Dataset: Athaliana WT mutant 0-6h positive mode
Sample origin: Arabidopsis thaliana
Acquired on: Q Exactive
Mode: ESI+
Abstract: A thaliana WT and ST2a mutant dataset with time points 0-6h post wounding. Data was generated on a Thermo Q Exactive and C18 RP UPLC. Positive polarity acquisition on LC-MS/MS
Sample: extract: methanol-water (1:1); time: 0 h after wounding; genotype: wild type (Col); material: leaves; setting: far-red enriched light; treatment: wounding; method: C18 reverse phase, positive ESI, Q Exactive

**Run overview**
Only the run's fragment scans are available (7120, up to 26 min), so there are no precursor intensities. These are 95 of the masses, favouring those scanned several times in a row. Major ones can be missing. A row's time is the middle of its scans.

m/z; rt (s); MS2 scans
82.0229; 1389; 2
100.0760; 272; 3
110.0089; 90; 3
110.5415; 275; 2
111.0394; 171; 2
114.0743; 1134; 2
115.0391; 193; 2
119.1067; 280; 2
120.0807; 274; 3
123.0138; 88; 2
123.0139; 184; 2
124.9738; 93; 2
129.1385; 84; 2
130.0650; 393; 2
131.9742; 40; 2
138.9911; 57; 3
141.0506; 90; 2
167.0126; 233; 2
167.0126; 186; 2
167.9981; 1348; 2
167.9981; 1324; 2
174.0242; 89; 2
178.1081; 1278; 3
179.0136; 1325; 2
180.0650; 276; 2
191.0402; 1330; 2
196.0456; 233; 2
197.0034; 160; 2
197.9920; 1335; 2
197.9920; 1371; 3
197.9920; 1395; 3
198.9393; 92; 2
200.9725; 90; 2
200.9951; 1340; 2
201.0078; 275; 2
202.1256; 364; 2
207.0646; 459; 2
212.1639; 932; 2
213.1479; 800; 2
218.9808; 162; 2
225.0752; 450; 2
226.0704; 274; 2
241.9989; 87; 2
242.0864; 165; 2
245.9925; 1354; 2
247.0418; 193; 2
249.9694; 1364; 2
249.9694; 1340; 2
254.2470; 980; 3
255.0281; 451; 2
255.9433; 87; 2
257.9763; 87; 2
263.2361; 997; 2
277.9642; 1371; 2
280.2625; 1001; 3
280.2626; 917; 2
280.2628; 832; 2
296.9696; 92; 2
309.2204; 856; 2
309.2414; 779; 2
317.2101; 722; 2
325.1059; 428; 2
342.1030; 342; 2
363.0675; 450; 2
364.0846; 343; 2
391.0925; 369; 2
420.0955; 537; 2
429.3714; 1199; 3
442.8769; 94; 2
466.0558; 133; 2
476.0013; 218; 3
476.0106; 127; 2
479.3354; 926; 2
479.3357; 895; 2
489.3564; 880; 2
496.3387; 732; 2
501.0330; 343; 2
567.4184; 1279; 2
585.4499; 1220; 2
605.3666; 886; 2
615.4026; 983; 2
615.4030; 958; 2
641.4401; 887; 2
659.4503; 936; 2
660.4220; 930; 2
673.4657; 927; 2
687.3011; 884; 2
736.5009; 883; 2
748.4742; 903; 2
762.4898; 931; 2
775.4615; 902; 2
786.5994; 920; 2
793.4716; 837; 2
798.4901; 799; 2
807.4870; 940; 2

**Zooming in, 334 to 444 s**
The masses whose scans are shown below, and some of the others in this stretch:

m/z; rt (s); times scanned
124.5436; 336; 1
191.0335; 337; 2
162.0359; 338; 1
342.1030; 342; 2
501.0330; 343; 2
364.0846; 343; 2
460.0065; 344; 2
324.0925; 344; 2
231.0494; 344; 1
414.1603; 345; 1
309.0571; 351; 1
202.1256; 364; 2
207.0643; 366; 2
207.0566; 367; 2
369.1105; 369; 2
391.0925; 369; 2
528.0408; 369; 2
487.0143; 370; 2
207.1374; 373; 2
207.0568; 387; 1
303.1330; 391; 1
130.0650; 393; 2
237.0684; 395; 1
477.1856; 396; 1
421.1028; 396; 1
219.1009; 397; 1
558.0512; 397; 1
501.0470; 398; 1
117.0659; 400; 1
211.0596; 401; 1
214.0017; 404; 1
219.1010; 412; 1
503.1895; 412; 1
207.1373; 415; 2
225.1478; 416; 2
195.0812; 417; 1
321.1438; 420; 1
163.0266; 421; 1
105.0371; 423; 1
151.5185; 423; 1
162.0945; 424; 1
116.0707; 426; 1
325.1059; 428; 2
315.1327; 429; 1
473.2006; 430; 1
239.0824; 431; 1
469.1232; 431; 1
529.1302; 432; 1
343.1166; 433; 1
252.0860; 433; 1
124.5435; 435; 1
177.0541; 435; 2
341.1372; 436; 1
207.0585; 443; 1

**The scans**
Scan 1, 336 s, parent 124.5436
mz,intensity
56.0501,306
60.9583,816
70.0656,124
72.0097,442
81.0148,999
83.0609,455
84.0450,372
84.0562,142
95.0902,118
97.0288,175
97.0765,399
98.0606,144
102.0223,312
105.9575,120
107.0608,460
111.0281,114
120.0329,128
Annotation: No confident match or formula.

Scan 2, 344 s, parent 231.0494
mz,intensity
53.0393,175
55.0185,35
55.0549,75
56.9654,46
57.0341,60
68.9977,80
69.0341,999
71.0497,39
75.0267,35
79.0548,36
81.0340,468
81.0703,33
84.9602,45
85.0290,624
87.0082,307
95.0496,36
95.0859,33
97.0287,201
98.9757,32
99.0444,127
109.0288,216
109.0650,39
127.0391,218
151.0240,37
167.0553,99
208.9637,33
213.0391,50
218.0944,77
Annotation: Ion formula C9H11O7+; adduct and structure open. Estimated probability 0.99.
Assigned peaks:
  213.0391 = C9H9O6+ loss of H2O
  127.0391 = C6H7O3+
  109.0288 = C6H5O2+
  99.0444 = C5H7O2+
  97.0287 = C5H5O2+
  87.0082 = C3H3O3+
  85.0290 = C4H5O2+
  81.0340 = C5H5O+
  69.0341 = C4H5O+
  68.9977 = C3HO2+
  57.0341 = C3H5O+
  55.0549 = C4H7+
  53.0393 = C4H5+

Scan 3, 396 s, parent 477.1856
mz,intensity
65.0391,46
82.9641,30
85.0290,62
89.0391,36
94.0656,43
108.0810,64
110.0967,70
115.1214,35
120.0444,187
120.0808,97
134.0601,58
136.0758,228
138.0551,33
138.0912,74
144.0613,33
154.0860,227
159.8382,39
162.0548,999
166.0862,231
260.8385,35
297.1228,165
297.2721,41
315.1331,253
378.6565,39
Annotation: Tentative formulas, best first: C23H29N2O9+, score 0.48. Precursor loses C6H12O6 to 297.1228. Fragments with one fitting formula: 120.0808 C8H10N+, 110.0967 C7H12N+, 108.0810 C7H10N+, 85.0290 C4H5O2+.

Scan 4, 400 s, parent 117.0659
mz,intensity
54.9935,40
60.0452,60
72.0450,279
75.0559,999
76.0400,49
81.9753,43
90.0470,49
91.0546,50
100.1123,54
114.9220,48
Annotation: C4H9N2O2+; most likely C4H8N2O2 as [M+H]+. No structure assigned. Estimated probability 0.96. Class: Carboxylic acids and derivatives.
Assigned peaks:
  76.0400 = C2H6NO2+ loss of C2H3N
  75.0559 = C2H7N2O+ loss of C2H2O
  72.0450 = C3H6NO+ loss of CH3NO
  60.0452 = C2H6NO+ loss of C2H3NO
Chance of each structure for C4H8N2O2 [M+H]+:
  N-Acetylglycinamide, CC(=O)NCC(N)=O, p=0.15
  CC(=O)NNC(C)=O, p=0.13
  not listed, p=0.72

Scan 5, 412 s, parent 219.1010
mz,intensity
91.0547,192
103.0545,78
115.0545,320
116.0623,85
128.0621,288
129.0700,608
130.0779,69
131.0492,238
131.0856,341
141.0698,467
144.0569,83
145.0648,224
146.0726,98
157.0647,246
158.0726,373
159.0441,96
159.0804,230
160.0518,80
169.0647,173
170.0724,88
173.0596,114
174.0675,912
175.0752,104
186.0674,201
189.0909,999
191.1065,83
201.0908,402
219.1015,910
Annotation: Ion formula C13H15O3+; adduct and structure open. Estimated probability 1.00.
Assigned peaks:
  219.1015 = C13H15O3+ (precursor)
  201.0908 = C13H13O2+ loss of H2O
  191.1065 = C12H15O2+ loss of CO
  189.0909 = C12H13O2+ loss of CH2O
  186.0674 = C12H10O2+•
  175.0752 = C11H11O2+ loss of C2H4O
  174.0675 = C11H10O2+•
  173.0596 = C11H9O2+ loss of C2H6O
  169.0647 = C12H9O+
  159.0804 = C11H11O+ loss of C2H4O2
  159.0441 = C10H7O2+ loss of C3H8O
  158.0726 = C11H10O+•
  157.0647 = C11H9O+ loss of C2H6O2
  145.0648 = C10H9O+ loss of C3H6O2
  141.0698 = C11H9+ loss of C2H6O3
  131.0856 = C10H11+ loss of C3H4O3
  131.0492 = C9H7O+ loss of C4H8O2
  129.0700 = C10H9+ loss of C3H6O3
  128.0621 = C10H8+•
  115.0545 = C9H7+
  103.0545 = C8H7+
  91.0547 = C7H7+

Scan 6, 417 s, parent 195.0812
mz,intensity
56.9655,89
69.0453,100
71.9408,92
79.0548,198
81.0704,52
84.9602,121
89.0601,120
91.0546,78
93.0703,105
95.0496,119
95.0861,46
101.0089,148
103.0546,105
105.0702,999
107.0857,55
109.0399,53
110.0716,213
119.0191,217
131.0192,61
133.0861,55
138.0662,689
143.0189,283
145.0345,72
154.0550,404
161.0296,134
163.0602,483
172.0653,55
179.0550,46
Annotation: Fragments with one fitting formula: 133.0861 C6H13O3+, 103.0546 C8H7+, 89.0601 C4H9O2+.

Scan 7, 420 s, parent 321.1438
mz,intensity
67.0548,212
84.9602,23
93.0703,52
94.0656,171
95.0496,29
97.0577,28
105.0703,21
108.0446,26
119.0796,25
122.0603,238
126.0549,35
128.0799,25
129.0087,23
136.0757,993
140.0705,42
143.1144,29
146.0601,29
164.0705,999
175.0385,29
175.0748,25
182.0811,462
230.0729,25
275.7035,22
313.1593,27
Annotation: Ion formula C16H21N2O5+; adduct and structure open. Estimated probability 0.98.
Assigned peaks:
  182.0811 = C9H12NO3+
  164.0705 = C9H10NO2+
  140.0705 = C7H10NO2+
  136.0757 = C8H10NO+
  122.0603 = C7H8NO+
  94.0656 = C6H8N+
  93.0703 = C7H9+
  67.0548 = C5H7+

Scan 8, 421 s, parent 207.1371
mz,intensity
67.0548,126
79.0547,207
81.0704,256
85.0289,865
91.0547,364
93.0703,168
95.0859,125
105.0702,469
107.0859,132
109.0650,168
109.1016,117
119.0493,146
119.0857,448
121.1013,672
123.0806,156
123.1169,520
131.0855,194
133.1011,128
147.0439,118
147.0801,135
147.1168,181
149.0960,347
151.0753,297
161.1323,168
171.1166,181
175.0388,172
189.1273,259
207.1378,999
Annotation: Ion formula C13H19O2+; adduct and structure open. Estimated probability 0.99.
Assigned peaks:
  207.1378 = C13H19O2+ (precursor)
  189.1273 = C13H17O+ loss of H2O
  171.1166 = C13H15+ loss of 2 H2O
  161.1323 = C12H17+ loss of CH2O2
  151.0753 = C9H11O2+ loss of C4H8
  149.0960 = C10H13O+ loss of C3H6O
  147.1168 = C11H15+ loss of C2H4O2
  147.0801 = C10H11O+ loss of C3H8O
  133.1011 = C10H13+ loss of C3H6O2
  131.0855 = C10H11+ loss of C3H8O2
  123.1169 = C9H15+ loss of C4H4O2
  123.0806 = C8H11O+ loss of C5H8O
  121.1013 = C9H13+ loss of C4H6O2
  119.0857 = C9H11+ loss of C4H8O2
  119.0493 = C8H7O+ loss of C5H12O
  109.1016 = C8H13+ loss of C5H6O2
  109.0650 = C7H9O+ loss of C6H10O
  107.0859 = C8H11+
  105.0702 = C8H9+
  95.0859 = C7H11+
  93.0703 = C7H9+
  91.0547 = C7H7+
  85.0289 = C4H5O2+
  81.0704 = C6H9+
  79.0547 = C6H7+
  67.0548 = C5H7+

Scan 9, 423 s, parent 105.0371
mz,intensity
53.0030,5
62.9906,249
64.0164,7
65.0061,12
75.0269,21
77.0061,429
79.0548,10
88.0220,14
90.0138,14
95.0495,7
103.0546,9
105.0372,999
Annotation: C4H9OS+; most likely C4H8OS as [M+H]+. No structure assigned. Estimated probability 0.93.
Assigned peaks:
  105.0372 = C4H9OS+ (precursor)
  77.0061 = C2H5OS+ loss of C2H4
  75.0269 = C3H7S+ loss of CH2O
  62.9906 = CH3OS+ loss of C3H6
Chance of each structure for C4H8OS [M+H]+:
  tetrahydrothiophene 1-oxide, O=S1CCCC1, p=0.26
  not listed, p=0.74

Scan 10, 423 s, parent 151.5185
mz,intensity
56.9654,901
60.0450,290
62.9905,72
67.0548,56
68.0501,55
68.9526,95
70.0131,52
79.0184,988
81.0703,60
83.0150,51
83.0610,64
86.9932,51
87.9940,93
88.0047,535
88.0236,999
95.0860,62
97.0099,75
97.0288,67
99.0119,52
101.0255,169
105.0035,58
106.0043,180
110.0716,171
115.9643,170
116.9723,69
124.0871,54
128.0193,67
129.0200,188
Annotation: No confident match or formula.

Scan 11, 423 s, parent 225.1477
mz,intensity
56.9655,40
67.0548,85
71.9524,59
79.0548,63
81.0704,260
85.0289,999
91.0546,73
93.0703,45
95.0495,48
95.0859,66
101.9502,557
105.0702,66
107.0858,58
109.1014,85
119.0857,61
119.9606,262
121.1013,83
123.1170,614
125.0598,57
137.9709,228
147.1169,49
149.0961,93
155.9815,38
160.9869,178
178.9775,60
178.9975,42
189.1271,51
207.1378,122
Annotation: C13H21O3+; most likely C13H20O3 as [M+H]+. No structure assigned. Estimated probability 0.97.
Assigned peaks:
  207.1378 = C13H19O2+ loss of H2O
  189.1271 = C13H17O+ loss of 2 H2O
  149.0961 = C10H13O+ loss of C3H8O2
  147.1169 = C11H15+ loss of C2H6O3
  125.0598 = C7H9O2+
  123.1170 = C9H15+
  121.1013 = C9H13+
  119.0857 = C9H11+
  109.1014 = C8H13+
  107.0858 = C8H11+
  105.0702 = C8H9+
  95.0859 = C7H11+
  95.0495 = C6H7O+
  93.0703 = C7H9+
  91.0546 = C7H7+
  85.0289 = C4H5O2+
  81.0704 = C6H9+
  79.0548 = C6H7+
  67.0548 = C5H7+

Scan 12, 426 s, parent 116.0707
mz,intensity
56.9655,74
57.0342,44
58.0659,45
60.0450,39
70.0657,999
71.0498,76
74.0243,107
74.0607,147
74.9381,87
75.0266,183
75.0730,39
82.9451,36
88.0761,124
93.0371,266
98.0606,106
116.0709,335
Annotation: Ion formula C5H10NO2+; adduct and structure open. Estimated probability 0.99.
Assigned peaks:
  116.0709 = C5H10NO2+ (precursor)
  98.0606 = C5H8NO+ loss of H2O
  88.0761 = C4H10NO+ loss of CO
  74.0607 = C3H8NO+ loss of C2H2O
  74.0243 = C2H4NO2+ loss of C3H6
  71.0498 = C4H7O+ loss of CH3NO
  70.0657 = C4H8N+ loss of CH2O2
  58.0659 = C3H8N+ loss of C2H2O2
  57.0342 = C3H5O+ loss of C2H5NO

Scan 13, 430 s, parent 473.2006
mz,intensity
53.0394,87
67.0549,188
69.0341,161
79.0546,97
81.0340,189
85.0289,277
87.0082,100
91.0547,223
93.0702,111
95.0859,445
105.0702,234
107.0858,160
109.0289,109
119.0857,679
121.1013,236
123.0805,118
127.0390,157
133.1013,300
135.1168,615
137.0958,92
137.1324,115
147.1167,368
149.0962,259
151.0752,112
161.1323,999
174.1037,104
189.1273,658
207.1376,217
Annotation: C22H33O11+; most likely C22H32O11 as [M+H]+. No structure assigned. Estimated probability 0.95.
Assigned peaks:
  207.1376 = C13H19O2+
  189.1273 = C13H17O+
  174.1037 = C12H14O+•
  161.1323 = C12H17+
  151.0752 = C9H11O2+
  149.0962 = C10H13O+
  147.1167 = C11H15+
  137.1324 = C10H17+
  137.0958 = C9H13O+
  135.1168 = C10H15+
  133.1013 = C10H13+
  127.0390 = C6H7O3+
  123.0805 = C8H11O+
  121.1013 = C9H13+
  119.0857 = C9H11+
  109.0289 = C6H5O2+
  107.0858 = C8H11+
  105.0702 = C8H9+
  95.0859 = C7H11+
  93.0702 = C7H9+
  91.0547 = C7H7+
  87.0082 = C3H3O3+
  85.0289 = C4H5O2+
  81.0340 = C5H5O+
  79.0546 = C6H7+
  69.0341 = C4H5O+
  67.0549 = C5H7+
  53.0394 = C4H5+

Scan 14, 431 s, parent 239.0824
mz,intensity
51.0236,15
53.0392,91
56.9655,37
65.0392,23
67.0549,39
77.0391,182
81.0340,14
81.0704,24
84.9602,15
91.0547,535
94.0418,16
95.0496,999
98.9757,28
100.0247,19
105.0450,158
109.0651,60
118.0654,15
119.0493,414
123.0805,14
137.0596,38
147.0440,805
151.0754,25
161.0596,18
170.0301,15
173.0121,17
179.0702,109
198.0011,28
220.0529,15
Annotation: Tentative formulas, best first: C13H16ClO2+, score 0.45. Fragments with one fitting formula: 109.0651 C7H9O+, 105.0450 C6H5N2+, 95.0496 C6H7O+, 91.0547 C7H7+, 77.0391 C6H5+, 53.0392 C4H5+. Commonly read as 91.0547 (benzyl or tropylium), though other structures fit.

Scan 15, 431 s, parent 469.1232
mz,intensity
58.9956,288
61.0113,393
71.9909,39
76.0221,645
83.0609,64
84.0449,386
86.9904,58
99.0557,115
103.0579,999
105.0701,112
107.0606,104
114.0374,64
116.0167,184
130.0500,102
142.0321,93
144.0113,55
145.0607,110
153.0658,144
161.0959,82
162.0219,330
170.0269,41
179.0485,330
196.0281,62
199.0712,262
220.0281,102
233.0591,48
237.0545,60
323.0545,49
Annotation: C16H29N4O6S3+; most likely C16H28N4O6S3 as [M+H]+. No structure assigned. Estimated probability 0.76. Class: Carboxylic acids and derivatives.
Assigned peaks:
  220.0281 = C7H10NO5S+
  199.0712 = C8H11N2O4+
  196.0281 = C5H10NO5S+
  179.0485 = C5H11N2O3S+
  170.0269 = C7H8NO2S+
  162.0219 = C5H8NO3S+
  161.0959 = C11H13O+
  153.0658 = C7H9N2O2+
  145.0607 = C5H9N2O3+
  144.0113 = C5H6NO2S+
  142.0321 = C6H8NOS+
  130.0500 = C5H8NO3+
  116.0167 = C4H6NOS+
  114.0374 = C5H8NS+
  107.0606 = C6H7N2+
  105.0701 = C8H9+
  103.0579 = C5H11S+
  99.0557 = C4H7N2O+
  86.9904 = C3H3OS+
  84.0449 = C4H6NO+
  83.0609 = C4H7N2+
  76.0221 = C2H6NS+
  61.0113 = C2H5S+
  58.9956 = C2H3S+

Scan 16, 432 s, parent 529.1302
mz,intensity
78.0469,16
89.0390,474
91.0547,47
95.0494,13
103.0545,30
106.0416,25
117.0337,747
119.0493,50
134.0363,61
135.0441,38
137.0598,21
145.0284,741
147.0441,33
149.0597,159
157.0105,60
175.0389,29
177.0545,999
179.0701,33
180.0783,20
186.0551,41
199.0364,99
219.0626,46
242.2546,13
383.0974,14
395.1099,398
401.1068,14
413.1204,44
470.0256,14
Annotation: Tentatively Feruloylmalate(4-O-8)Coniferyl alcohol-2, COc1cc(C(O)C(CO)Oc2ccc(C=CC(=O)OC(CC(=O)O)C(=O)O)cc2OC)ccc1O or a related isomer (C24H26O12, [M+Na]+). Estimated probability 0.54.
Assigned peaks:
  413.1204 = C20H22NaO8+
  395.1099 = C20H20NaO7+
  219.0626 = C10H12NaO4+
  199.0364 = C10H8NaO3+
  177.0545 = C10H9O3+
  157.0105 = C4H6NaO5+
  149.0597 = C9H9O2+
  145.0284 = C9H5O2+
  119.0493 = C8H7O+
  117.0337 = C8H5O+
  91.0547 = C7H7+
  89.0390 = C7H5+

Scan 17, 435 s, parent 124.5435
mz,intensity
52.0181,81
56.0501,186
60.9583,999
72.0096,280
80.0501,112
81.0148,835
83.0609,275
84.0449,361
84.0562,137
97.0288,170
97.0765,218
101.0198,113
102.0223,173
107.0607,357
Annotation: Unassigned.

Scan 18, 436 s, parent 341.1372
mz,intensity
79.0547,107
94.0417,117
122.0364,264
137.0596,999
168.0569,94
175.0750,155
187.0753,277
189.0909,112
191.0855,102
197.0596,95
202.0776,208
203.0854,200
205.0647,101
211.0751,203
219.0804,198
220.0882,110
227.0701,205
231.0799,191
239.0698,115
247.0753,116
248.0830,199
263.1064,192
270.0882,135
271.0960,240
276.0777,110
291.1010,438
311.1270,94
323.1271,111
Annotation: [M+H-H2O]+ of C20H22O6: pinoresinol, COc1cc(C2OCC3C(c4ccc(O)c(OC)c4)OCC23)ccc1O, or an isomer much like it. Estimated probability 0.93.
Assigned peaks:
  263.1064 = C18H15O2+ loss of C2H6O3
  248.0830 = C17H12O2+•
  247.0753 = C17H11O2+
  227.0701 = C14H11O3+
  220.0882 = C16H12O+•
  219.0804 = C16H11O+
  211.0751 = C14H11O2+
  205.0647 = C15H9O+
  203.0854 = C16H11+
  202.0776 = C16H10+•
  197.0596 = C13H9O2+
  191.0855 = C15H11+
  189.0909 = C12H13O2+
  187.0753 = C12H11O2+
  175.0750 = C11H11O2+
  137.0596 = C8H9O2+
  122.0364 = C7H6O2+•
  94.0417 = C6H6O+•
  79.0547 = C6H7+
Chance of each structure for C20H22O6 [M+H-H2O]+:
  pinoresinol, COc1cc(C2OCC3C(c4ccc(O)c(OC)c4)OCC23)ccc1O, p=0.46
  COc1ccc(C2OCC3C(c4ccc(OC)c(O)c4)OCC23)cc1O, p=0.26
  COc1ccc(C2OCC3C(c4ccc(O)c(OC)c4)OCC23)cc1O, p=0.09
  COc1cc(C2c3cc(O)c(OC)cc3CC3C(O)OCC23)ccc1O, p=0.04
  not listed, p=0.15

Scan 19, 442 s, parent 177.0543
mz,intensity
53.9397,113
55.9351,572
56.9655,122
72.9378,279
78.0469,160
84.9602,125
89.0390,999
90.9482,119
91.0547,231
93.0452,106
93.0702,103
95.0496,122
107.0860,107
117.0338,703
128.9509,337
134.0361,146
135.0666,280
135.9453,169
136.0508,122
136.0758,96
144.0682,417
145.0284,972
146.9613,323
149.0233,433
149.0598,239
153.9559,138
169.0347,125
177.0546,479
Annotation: Ion formula C10H9O3+; adduct and structure open. Estimated probability 1.00.
Assigned peaks:
  177.0546 = C10H9O3+ (precursor)
  149.0598 = C9H9O2+ loss of CO
  149.0233 = C8H5O3+ loss of C2H4
  145.0284 = C9H5O2+ loss of CH4O
  134.0361 = C8H6O2+•
  117.0338 = C8H5O+ loss of C2H4O2
  95.0496 = C6H7O+ loss of C4H2O2
  93.0702 = C7H9+ loss of C3O3
  91.0547 = C7H7+ loss of C3H2O3
  89.0390 = C7H5+ loss of C3H4O3
  78.0469 = C6H6+•

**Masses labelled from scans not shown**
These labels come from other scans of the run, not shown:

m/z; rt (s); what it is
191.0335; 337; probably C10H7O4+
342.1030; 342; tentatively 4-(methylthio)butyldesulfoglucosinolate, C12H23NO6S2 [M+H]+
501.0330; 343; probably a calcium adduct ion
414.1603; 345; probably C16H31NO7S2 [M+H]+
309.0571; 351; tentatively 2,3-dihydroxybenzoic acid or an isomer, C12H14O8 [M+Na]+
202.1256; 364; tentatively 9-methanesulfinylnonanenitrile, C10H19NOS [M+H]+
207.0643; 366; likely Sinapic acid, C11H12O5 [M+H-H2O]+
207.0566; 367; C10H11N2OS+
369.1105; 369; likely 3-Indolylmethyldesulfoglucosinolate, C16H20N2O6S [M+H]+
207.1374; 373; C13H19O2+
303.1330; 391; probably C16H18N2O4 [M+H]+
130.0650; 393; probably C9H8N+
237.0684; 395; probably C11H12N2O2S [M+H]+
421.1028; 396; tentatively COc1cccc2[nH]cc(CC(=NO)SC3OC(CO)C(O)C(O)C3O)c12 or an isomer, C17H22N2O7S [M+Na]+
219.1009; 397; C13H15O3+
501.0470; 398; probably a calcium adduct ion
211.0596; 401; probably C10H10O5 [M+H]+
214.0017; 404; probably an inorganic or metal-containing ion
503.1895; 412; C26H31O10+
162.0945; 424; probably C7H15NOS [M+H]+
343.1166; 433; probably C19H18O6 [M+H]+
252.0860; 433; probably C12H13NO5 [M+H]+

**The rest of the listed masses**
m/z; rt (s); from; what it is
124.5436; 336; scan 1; unassigned
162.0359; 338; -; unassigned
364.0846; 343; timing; probably [M+Na]+ of the molecule that gives 342.1030 (tentatively 4-(methylthio)butyldesulfoglucosinolate)
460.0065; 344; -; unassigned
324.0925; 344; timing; probably [M+H-H2O]+ of the molecule that gives 342.1030 (tentatively 4-(methylthio)butyldesulfoglucosinolate)
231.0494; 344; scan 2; C9H11O7+
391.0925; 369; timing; probably [M+Na]+ of the molecule that gives 369.1105 (likely 3-Indolylmethyldesulfoglucosinolate)
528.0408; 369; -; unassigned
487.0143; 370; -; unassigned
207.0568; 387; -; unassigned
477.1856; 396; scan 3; unassigned
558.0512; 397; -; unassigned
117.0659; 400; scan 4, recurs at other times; probably C4H8N2O2 [M+H]+ (perhaps background, or a peak's tail)
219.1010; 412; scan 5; C13H15O3+
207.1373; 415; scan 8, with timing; probably [M+H-H2O]+ of the molecule that gives 225.1478 (C13H20O3)
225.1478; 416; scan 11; probably C13H20O3 [M+H]+
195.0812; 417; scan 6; unassigned
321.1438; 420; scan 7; C16H21N2O5+
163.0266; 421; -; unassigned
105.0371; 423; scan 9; probably C4H8OS [M+H]+
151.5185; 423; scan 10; unassigned
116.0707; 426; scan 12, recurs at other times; C5H10NO2+ (perhaps background, or a peak's tail)
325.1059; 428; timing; probably [M+H-H2O]+ of the molecule that gives 343.1166 (C19H18O6)
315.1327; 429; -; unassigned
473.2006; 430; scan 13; probably C22H32O11 [M+H]+
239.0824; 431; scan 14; unassigned
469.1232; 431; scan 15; probably C16H28N4O6S3 [M+H]+
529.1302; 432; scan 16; tentatively Feruloylmalate(4-O-8)Coniferyl alcohol-2 or an isomer, C24H26O12 [M+Na]+
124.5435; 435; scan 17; unassigned
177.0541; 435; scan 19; C10H9O3+
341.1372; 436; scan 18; pinoresinol or an isomer, C20H22O6 [M+H-H2O]+
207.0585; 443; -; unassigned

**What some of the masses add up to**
- At 342 s, 3 masses probably come from one molecule, tentatively 4-(methylthio)butyldesulfoglucosinolate (C12H23NO6S2): 342.1030 [M+H]+, 364.0846 [M+Na]+ and 324.0925 [M+H-H2O]+.
- At 369 s, 2 masses probably come from one molecule, likely 3-Indolylmethyldesulfoglucosinolate (C16H20N2O6S): 369.1105 [M+H]+ and 391.0925 [M+Na]+.
- At 416 s, 2 masses probably come from one molecule, C13H20O3: 225.1478 [M+H]+ and 207.1373 [M+H-H2O]+.
- At 433 s, 2 masses probably come from one molecule, C19H18O6: 343.1166 [M+H]+ and 325.1059 [M+H-H2O]+.